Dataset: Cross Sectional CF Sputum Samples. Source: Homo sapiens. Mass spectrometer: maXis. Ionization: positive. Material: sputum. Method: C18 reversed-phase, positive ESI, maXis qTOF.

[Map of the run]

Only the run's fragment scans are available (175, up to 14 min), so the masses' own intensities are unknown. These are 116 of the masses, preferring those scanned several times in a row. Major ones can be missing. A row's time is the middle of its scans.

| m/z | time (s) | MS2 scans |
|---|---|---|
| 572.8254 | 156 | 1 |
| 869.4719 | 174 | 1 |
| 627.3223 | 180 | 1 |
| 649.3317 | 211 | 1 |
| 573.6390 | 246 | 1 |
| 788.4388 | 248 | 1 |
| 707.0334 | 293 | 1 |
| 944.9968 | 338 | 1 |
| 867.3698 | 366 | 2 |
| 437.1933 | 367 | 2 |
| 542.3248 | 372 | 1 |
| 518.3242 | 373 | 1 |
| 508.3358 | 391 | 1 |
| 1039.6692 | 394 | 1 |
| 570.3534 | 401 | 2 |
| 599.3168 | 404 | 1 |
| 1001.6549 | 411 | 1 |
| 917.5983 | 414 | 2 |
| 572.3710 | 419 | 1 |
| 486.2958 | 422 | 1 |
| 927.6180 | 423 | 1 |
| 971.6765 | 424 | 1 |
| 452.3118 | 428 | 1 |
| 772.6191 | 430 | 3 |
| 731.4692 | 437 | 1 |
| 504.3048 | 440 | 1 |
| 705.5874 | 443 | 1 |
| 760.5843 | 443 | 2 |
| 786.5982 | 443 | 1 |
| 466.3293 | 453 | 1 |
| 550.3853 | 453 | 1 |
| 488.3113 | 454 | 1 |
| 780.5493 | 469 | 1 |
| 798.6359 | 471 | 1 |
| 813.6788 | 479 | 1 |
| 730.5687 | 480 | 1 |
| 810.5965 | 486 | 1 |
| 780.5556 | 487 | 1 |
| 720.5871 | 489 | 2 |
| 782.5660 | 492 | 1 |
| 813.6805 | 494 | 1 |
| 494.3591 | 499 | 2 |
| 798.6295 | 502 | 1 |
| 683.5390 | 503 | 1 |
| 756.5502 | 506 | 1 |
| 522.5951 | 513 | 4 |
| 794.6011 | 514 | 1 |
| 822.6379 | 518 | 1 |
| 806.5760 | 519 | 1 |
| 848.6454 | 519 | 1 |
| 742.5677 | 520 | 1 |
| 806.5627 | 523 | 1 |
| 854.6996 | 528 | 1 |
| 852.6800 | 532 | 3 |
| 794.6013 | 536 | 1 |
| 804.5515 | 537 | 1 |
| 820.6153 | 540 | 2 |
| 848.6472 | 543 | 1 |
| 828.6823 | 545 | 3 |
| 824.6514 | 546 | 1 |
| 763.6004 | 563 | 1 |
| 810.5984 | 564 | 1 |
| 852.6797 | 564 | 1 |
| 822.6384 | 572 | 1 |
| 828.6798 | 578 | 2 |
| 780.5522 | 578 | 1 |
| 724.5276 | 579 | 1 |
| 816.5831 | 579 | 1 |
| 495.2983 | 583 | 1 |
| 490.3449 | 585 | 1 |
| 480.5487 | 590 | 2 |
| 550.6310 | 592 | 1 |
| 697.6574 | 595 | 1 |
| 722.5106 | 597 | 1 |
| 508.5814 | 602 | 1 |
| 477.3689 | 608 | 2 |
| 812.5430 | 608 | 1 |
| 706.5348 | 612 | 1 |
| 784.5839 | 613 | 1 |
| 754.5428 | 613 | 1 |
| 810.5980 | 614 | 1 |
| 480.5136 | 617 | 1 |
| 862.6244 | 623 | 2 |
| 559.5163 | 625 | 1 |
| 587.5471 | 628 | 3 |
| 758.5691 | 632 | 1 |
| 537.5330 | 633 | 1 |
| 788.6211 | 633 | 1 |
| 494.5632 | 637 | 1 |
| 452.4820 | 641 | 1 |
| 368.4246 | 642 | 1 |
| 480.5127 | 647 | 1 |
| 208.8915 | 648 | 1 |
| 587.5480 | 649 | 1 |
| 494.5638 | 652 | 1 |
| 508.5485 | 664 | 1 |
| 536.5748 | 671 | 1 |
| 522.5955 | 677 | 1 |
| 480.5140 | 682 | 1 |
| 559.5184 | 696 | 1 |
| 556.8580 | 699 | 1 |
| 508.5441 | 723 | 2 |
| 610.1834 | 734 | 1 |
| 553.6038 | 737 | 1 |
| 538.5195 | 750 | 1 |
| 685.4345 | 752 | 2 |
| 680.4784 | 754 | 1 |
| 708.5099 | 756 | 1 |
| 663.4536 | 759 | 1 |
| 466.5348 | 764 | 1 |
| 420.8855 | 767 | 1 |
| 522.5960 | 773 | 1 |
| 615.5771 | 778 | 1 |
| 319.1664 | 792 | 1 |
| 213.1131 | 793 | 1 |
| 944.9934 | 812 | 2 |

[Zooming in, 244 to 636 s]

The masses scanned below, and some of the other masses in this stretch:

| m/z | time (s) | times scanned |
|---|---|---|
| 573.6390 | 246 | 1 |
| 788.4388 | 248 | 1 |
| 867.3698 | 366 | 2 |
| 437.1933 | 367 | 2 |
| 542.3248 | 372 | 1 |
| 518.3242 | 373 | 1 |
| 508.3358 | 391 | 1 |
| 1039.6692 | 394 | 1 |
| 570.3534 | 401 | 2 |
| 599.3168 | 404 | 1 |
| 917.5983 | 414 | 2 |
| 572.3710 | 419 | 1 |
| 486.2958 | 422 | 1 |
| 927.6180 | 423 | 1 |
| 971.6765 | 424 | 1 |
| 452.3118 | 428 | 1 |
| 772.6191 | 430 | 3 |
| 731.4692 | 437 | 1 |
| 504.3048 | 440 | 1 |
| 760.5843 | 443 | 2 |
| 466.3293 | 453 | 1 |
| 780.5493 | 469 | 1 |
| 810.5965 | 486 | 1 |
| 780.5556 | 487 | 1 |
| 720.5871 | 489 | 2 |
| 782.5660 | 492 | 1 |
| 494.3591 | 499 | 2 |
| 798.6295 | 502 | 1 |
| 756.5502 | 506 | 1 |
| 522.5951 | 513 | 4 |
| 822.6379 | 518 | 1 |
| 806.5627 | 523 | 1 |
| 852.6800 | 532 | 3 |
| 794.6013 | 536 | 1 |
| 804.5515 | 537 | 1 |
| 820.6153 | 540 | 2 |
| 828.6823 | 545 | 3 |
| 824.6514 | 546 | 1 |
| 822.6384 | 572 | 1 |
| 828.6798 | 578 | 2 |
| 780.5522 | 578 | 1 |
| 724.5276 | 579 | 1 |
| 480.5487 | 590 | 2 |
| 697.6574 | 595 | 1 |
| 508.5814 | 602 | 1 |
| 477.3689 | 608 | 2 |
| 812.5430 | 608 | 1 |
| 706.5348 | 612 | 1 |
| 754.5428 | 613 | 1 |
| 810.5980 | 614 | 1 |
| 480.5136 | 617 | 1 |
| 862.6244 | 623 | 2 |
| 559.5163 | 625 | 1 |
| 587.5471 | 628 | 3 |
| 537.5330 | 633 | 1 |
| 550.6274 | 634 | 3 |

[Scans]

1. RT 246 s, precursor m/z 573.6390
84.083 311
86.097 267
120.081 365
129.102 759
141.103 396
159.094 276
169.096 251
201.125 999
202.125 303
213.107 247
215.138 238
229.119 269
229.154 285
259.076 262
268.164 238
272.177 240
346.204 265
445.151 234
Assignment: By mass alone: 141.103 C7H13N2O+, 120.081 C8H10N+, 86.097 C5H12N+. Possible markers: 120.081 (phenylalanine immonium), 86.097 (leucine or isoleucine immonium).

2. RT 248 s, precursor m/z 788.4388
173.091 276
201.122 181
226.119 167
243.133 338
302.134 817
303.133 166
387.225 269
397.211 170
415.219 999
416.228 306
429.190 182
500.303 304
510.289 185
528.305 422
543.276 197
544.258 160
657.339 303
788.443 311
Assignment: C35H62N7O13+; most likely C35H61N7O13 as [M+H]+. No structure assigned. (p = 0.86). Likely class: Carboxylic acids and derivatives.
Annotated peaks: 788.443 = precursor; 528.305 = C24H42N5O8+; 243.133 = C11H19N2O4+; 226.119 = C10H16N3O3+

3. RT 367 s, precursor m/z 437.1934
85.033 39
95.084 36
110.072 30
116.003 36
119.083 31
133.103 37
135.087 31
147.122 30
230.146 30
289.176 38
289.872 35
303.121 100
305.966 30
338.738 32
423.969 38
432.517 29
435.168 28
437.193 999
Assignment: Best ion formula, uncertain: C24H30NaO6+.

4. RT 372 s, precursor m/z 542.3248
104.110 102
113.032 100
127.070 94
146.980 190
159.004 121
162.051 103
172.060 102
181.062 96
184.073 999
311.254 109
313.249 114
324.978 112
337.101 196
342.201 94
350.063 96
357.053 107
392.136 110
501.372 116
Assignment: Composition C28H49NO7P+; not identified further.

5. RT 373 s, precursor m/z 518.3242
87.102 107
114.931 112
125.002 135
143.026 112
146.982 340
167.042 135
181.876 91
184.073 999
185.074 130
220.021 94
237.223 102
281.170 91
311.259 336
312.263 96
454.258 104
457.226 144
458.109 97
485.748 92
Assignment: Tentatively the lipid LPC 18:3 (C26H48NO7P, [M+H]+). (p = 0.58).
Annotated peaks: 311.259 = C19H35O3+

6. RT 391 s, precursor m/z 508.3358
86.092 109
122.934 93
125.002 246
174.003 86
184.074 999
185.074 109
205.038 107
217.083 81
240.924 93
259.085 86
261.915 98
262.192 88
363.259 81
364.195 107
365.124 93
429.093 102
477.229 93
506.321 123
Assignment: Tentatively the lipid LPC 17:1 (C25H50NO7P, [M+H]+). A better scan would help confirm this. (p = 0.65).
Annotated peaks: 217.083 = C6H18O6P+

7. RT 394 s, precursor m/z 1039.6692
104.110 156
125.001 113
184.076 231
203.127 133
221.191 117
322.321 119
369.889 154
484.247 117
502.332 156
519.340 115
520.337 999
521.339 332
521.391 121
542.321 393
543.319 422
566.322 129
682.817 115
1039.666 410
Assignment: Best ion formula, uncertain: C52H101N2O14P2+. Another ion of the same compound would help confirm this. Much of the strong signal is not assigned to this ion.

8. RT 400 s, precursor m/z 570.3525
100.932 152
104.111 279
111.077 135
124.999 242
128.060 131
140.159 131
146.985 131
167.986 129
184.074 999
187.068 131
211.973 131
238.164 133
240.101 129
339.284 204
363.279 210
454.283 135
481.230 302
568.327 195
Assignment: Tentatively the lipid LPC 22:5 (C30H52NO7P, [M+H]+).

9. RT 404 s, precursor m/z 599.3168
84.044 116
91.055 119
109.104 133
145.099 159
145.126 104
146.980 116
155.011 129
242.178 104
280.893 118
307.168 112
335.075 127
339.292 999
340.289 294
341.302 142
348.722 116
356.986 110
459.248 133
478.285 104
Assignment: Best ion formula, uncertain: C27H52O12P+.

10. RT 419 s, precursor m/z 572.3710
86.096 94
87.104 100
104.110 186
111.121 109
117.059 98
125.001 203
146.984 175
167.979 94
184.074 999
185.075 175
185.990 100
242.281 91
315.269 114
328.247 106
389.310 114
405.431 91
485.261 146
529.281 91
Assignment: C30H55NO7P+; most likely C30H54NO7P as [M+H]+. No structure assigned. (p = 0.78). Likely class: Glycerophospholipids.
Candidates for C30H54NO7P [M+H]+, with the chance of each: CCCCCCCCCCCCCCc1ccc(OCC(COP(=O)([O-])OCC[N+](C)(C)C)OC(C)=O)cc1: 9%; none of these: 91%
Annotated peaks: 389.310 = C28H39N+•; 328.247 = C18H34NO4+; 315.269 = C22H35O+; 146.984 = C4H4O4P+; 86.096 = C5H12N+

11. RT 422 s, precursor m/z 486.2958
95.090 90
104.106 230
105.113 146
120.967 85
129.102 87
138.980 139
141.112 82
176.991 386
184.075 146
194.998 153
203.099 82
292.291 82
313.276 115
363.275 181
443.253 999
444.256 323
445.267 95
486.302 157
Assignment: Tentatively the lipid LPE O-18:2 (C23H46NO6P, [M+Na]+). (p = 0.62).
Annotated peaks: 445.267 = C21H43NaO6P+ (loss of C2H3N); 443.253 = C21H41NaO6P+ (loss of C2H5N); 313.276 = C22H35N+•; 104.106 = C5H14NO+

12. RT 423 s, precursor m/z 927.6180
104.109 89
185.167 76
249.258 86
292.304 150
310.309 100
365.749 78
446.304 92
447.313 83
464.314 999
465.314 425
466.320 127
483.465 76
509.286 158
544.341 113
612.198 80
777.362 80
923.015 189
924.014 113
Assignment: Elutes with scan 11, and together they fit one molecule, C23H46NO6P, as [M+Na]+ there and [2M+H]+ here. Tentatively the lipid LPE O-18:2 (C23H46NO6P, [2M+H]+). Another ion of the same compound would help confirm this. (p = 0.57).
Annotated peaks: 544.341 = C28H51NO7P+; 310.309 = C20H40NO+; 249.258 = C18H33+

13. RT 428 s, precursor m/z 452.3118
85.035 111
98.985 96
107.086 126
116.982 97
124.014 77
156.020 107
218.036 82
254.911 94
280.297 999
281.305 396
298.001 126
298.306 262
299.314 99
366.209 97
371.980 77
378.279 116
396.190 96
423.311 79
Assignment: Best ion formula, uncertain: C22H47NO6P+.

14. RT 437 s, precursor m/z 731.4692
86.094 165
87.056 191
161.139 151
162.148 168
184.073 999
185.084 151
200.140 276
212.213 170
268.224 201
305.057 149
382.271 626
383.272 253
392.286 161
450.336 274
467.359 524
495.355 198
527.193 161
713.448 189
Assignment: By mass alone: 162.148 C8H20NO2+, 161.139 C6H17N4O+, 87.056 C3H7N2O+.

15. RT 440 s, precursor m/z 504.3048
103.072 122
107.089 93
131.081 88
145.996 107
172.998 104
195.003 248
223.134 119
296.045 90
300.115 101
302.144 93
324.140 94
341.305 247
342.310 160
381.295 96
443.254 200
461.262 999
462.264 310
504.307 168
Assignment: Probably LPE 18:0, C23H48NO7P, as [M+Na]+. (p = 0.82).
Annotated peaks: 504.307 = precursor; 461.262 = C21H43NaO7P+ (loss of C2H5N); 443.254 = C21H41NaO6P+ (loss of C2H7NO); 381.295 = C21H42NaO4+ (loss of C2H6NO3P); 341.305 = C21H41O3+ (loss of C2H7NNaO4P); 223.134 = C13H19O3+; 195.003 = C3H9NaO6P+; 172.998 = C4H7NaO4P+

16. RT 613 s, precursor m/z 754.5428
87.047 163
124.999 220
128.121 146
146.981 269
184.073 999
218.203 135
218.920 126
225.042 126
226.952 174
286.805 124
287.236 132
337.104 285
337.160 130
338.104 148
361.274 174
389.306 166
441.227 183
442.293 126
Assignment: Unknown.

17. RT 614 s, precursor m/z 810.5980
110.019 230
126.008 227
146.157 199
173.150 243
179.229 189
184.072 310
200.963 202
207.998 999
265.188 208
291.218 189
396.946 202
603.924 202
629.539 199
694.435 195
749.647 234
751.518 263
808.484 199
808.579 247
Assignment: Best ion formula, uncertain: C46H85NO8P+. Much of the strong signal is not assigned to this ion.

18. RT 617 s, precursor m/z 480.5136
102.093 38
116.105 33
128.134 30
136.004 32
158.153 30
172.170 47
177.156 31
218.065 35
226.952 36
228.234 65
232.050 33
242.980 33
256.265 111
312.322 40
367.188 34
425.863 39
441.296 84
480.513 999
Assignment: Best ion formula, uncertain: C32H66NO+.

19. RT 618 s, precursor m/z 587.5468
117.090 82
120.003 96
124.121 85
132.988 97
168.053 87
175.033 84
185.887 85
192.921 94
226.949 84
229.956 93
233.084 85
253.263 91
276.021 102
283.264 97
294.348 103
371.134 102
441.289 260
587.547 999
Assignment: Best ion formula, uncertain: C36H72N2NaO2+. Another ion of the same compound would help confirm this.

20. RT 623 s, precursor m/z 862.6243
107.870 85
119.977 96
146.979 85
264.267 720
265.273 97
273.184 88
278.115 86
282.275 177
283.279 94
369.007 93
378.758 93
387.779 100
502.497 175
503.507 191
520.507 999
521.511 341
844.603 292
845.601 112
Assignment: C46H88NO13+; most likely C46H87NO13 as [M+H]+. No structure assigned. (p = 0.90). Likely class: Sphingolipids.
Annotated peaks: 845.601 = C46H85O13+ (loss of NH3); 520.507 = C34H66NO2+; 502.497 = C34H64NO+; 273.184 = C18H25O2+; 264.267 = C18H34N+

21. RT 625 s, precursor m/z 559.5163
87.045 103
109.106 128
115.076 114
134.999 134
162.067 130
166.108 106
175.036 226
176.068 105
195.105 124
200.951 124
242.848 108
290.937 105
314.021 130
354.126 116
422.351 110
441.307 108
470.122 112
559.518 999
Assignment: Best ion formula, uncertain: C34H68N2NaO2+. Another ion of the same compound would help confirm this.

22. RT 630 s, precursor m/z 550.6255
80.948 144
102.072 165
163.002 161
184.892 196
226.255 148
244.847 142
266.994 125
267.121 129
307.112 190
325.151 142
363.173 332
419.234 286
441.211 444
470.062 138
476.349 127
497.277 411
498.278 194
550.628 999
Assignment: Best ion formula, uncertain: C38H80N+. A better scan would help confirm this. Much of the strong signal is not assigned to this ion.

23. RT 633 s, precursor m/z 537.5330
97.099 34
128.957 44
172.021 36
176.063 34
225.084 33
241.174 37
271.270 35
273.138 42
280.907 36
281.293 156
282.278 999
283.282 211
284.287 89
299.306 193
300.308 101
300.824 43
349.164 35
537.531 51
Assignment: C34H69N2O2+; most likely C34H68N2O2 as [M+H]+. No structure assigned. A better scan would help confirm this. (p = 0.78).
Candidates for C34H68N2O2 [M+H]+, with the chance of each: N-[2-(hexadecanoylamino)ethyl]hexadecanamide, CCCCCCCCCCCCCCCC(=O)NCCNC(=O)CCCCCCCCCCCCCCC: 22%; 2-hexyl-N-[2-(2-hexyldecanoylamino)ethyl]decanamide, CCCCCCCCC(CCCCCC)C(=O)NCCNC(=O)C(CCCCCC)CCCCCCCC: 3%; none of these: 75%
Annotated peaks: 537.531 = precursor; 299.306 = C18H39N2O+; 282.278 = C18H36NO+

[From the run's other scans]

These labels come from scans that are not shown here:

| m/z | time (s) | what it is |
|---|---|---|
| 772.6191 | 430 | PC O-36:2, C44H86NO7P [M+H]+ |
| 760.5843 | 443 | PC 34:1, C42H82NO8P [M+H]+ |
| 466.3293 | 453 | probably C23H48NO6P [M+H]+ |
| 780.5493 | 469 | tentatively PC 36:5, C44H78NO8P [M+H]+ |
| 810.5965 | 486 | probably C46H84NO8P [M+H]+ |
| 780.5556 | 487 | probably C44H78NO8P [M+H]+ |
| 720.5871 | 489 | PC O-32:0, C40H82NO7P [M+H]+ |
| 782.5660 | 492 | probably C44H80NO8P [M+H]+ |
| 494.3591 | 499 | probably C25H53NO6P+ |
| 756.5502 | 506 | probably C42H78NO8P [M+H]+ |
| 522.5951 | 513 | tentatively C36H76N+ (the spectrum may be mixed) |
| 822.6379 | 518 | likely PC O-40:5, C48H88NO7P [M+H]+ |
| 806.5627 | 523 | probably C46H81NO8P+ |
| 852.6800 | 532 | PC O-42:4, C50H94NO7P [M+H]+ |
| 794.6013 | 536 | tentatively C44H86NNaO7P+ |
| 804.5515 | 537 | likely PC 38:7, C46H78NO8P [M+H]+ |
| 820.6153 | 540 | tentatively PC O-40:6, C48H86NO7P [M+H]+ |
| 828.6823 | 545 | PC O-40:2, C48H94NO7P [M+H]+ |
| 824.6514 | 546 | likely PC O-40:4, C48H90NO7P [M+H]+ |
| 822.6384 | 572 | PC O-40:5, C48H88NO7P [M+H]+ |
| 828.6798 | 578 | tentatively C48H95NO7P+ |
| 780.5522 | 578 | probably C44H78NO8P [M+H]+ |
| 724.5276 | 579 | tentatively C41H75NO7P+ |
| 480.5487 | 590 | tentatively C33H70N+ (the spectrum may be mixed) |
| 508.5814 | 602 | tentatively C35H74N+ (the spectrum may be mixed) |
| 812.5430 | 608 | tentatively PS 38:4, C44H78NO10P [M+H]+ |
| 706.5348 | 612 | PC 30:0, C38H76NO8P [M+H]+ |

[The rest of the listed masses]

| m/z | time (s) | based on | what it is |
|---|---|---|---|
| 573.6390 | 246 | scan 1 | unknown |
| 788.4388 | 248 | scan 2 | probably C35H61N7O13 [M+H]+ |
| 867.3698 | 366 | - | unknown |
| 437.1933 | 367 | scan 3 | tentatively C24H30NaO6+ |
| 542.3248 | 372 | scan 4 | probably C28H49NO7P+ |
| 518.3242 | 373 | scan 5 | tentatively LPC 18:3, C26H48NO7P [M+H]+ |
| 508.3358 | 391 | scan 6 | tentatively LPC 17:1, C25H50NO7P [M+H]+ |
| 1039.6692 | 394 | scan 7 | tentatively C52H101N2O14P2+ (the spectrum may be mixed) |
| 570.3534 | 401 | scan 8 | tentatively LPC 22:5, C30H52NO7P [M+H]+ |
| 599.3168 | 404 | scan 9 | tentatively C27H52O12P+ |
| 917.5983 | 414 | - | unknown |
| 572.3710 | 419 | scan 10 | probably C30H54NO7P [M+H]+ |
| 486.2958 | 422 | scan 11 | tentatively LPE O-18:2, C23H46NO6P [M+Na]+ |
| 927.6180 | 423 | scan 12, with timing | probably [2M+H]+ of the molecule that gives 486.2958 (tentatively LPE O-18:2) |
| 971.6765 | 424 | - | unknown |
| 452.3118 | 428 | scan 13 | tentatively C22H47NO6P+ |
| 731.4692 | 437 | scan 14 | unknown |
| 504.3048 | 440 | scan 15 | likely LPE 18:0, C23H48NO7P [M+Na]+ |
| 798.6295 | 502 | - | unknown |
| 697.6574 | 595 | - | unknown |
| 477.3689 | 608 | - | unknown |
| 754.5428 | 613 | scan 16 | unknown |
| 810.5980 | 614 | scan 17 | tentatively C46H85NO8P+ (the spectrum may be mixed) |
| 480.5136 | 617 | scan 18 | tentatively C32H66NO+ |
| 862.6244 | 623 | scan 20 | probably C46H87NO13 [M+H]+ |
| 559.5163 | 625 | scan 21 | tentatively C34H68N2NaO2+ |
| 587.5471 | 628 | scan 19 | tentatively C36H72N2NaO2+ |
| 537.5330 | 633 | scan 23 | probably C34H68N2O2 [M+H]+ |
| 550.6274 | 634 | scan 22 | tentatively C38H80N+ (the spectrum may be mixed) |

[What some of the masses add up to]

- At 422 s, 2 masses probably come from one molecule, tentatively LPE O-18:2 (C23H46NO6P): 486.2958 [M+Na]+ and 927.6180 [2M+H]+.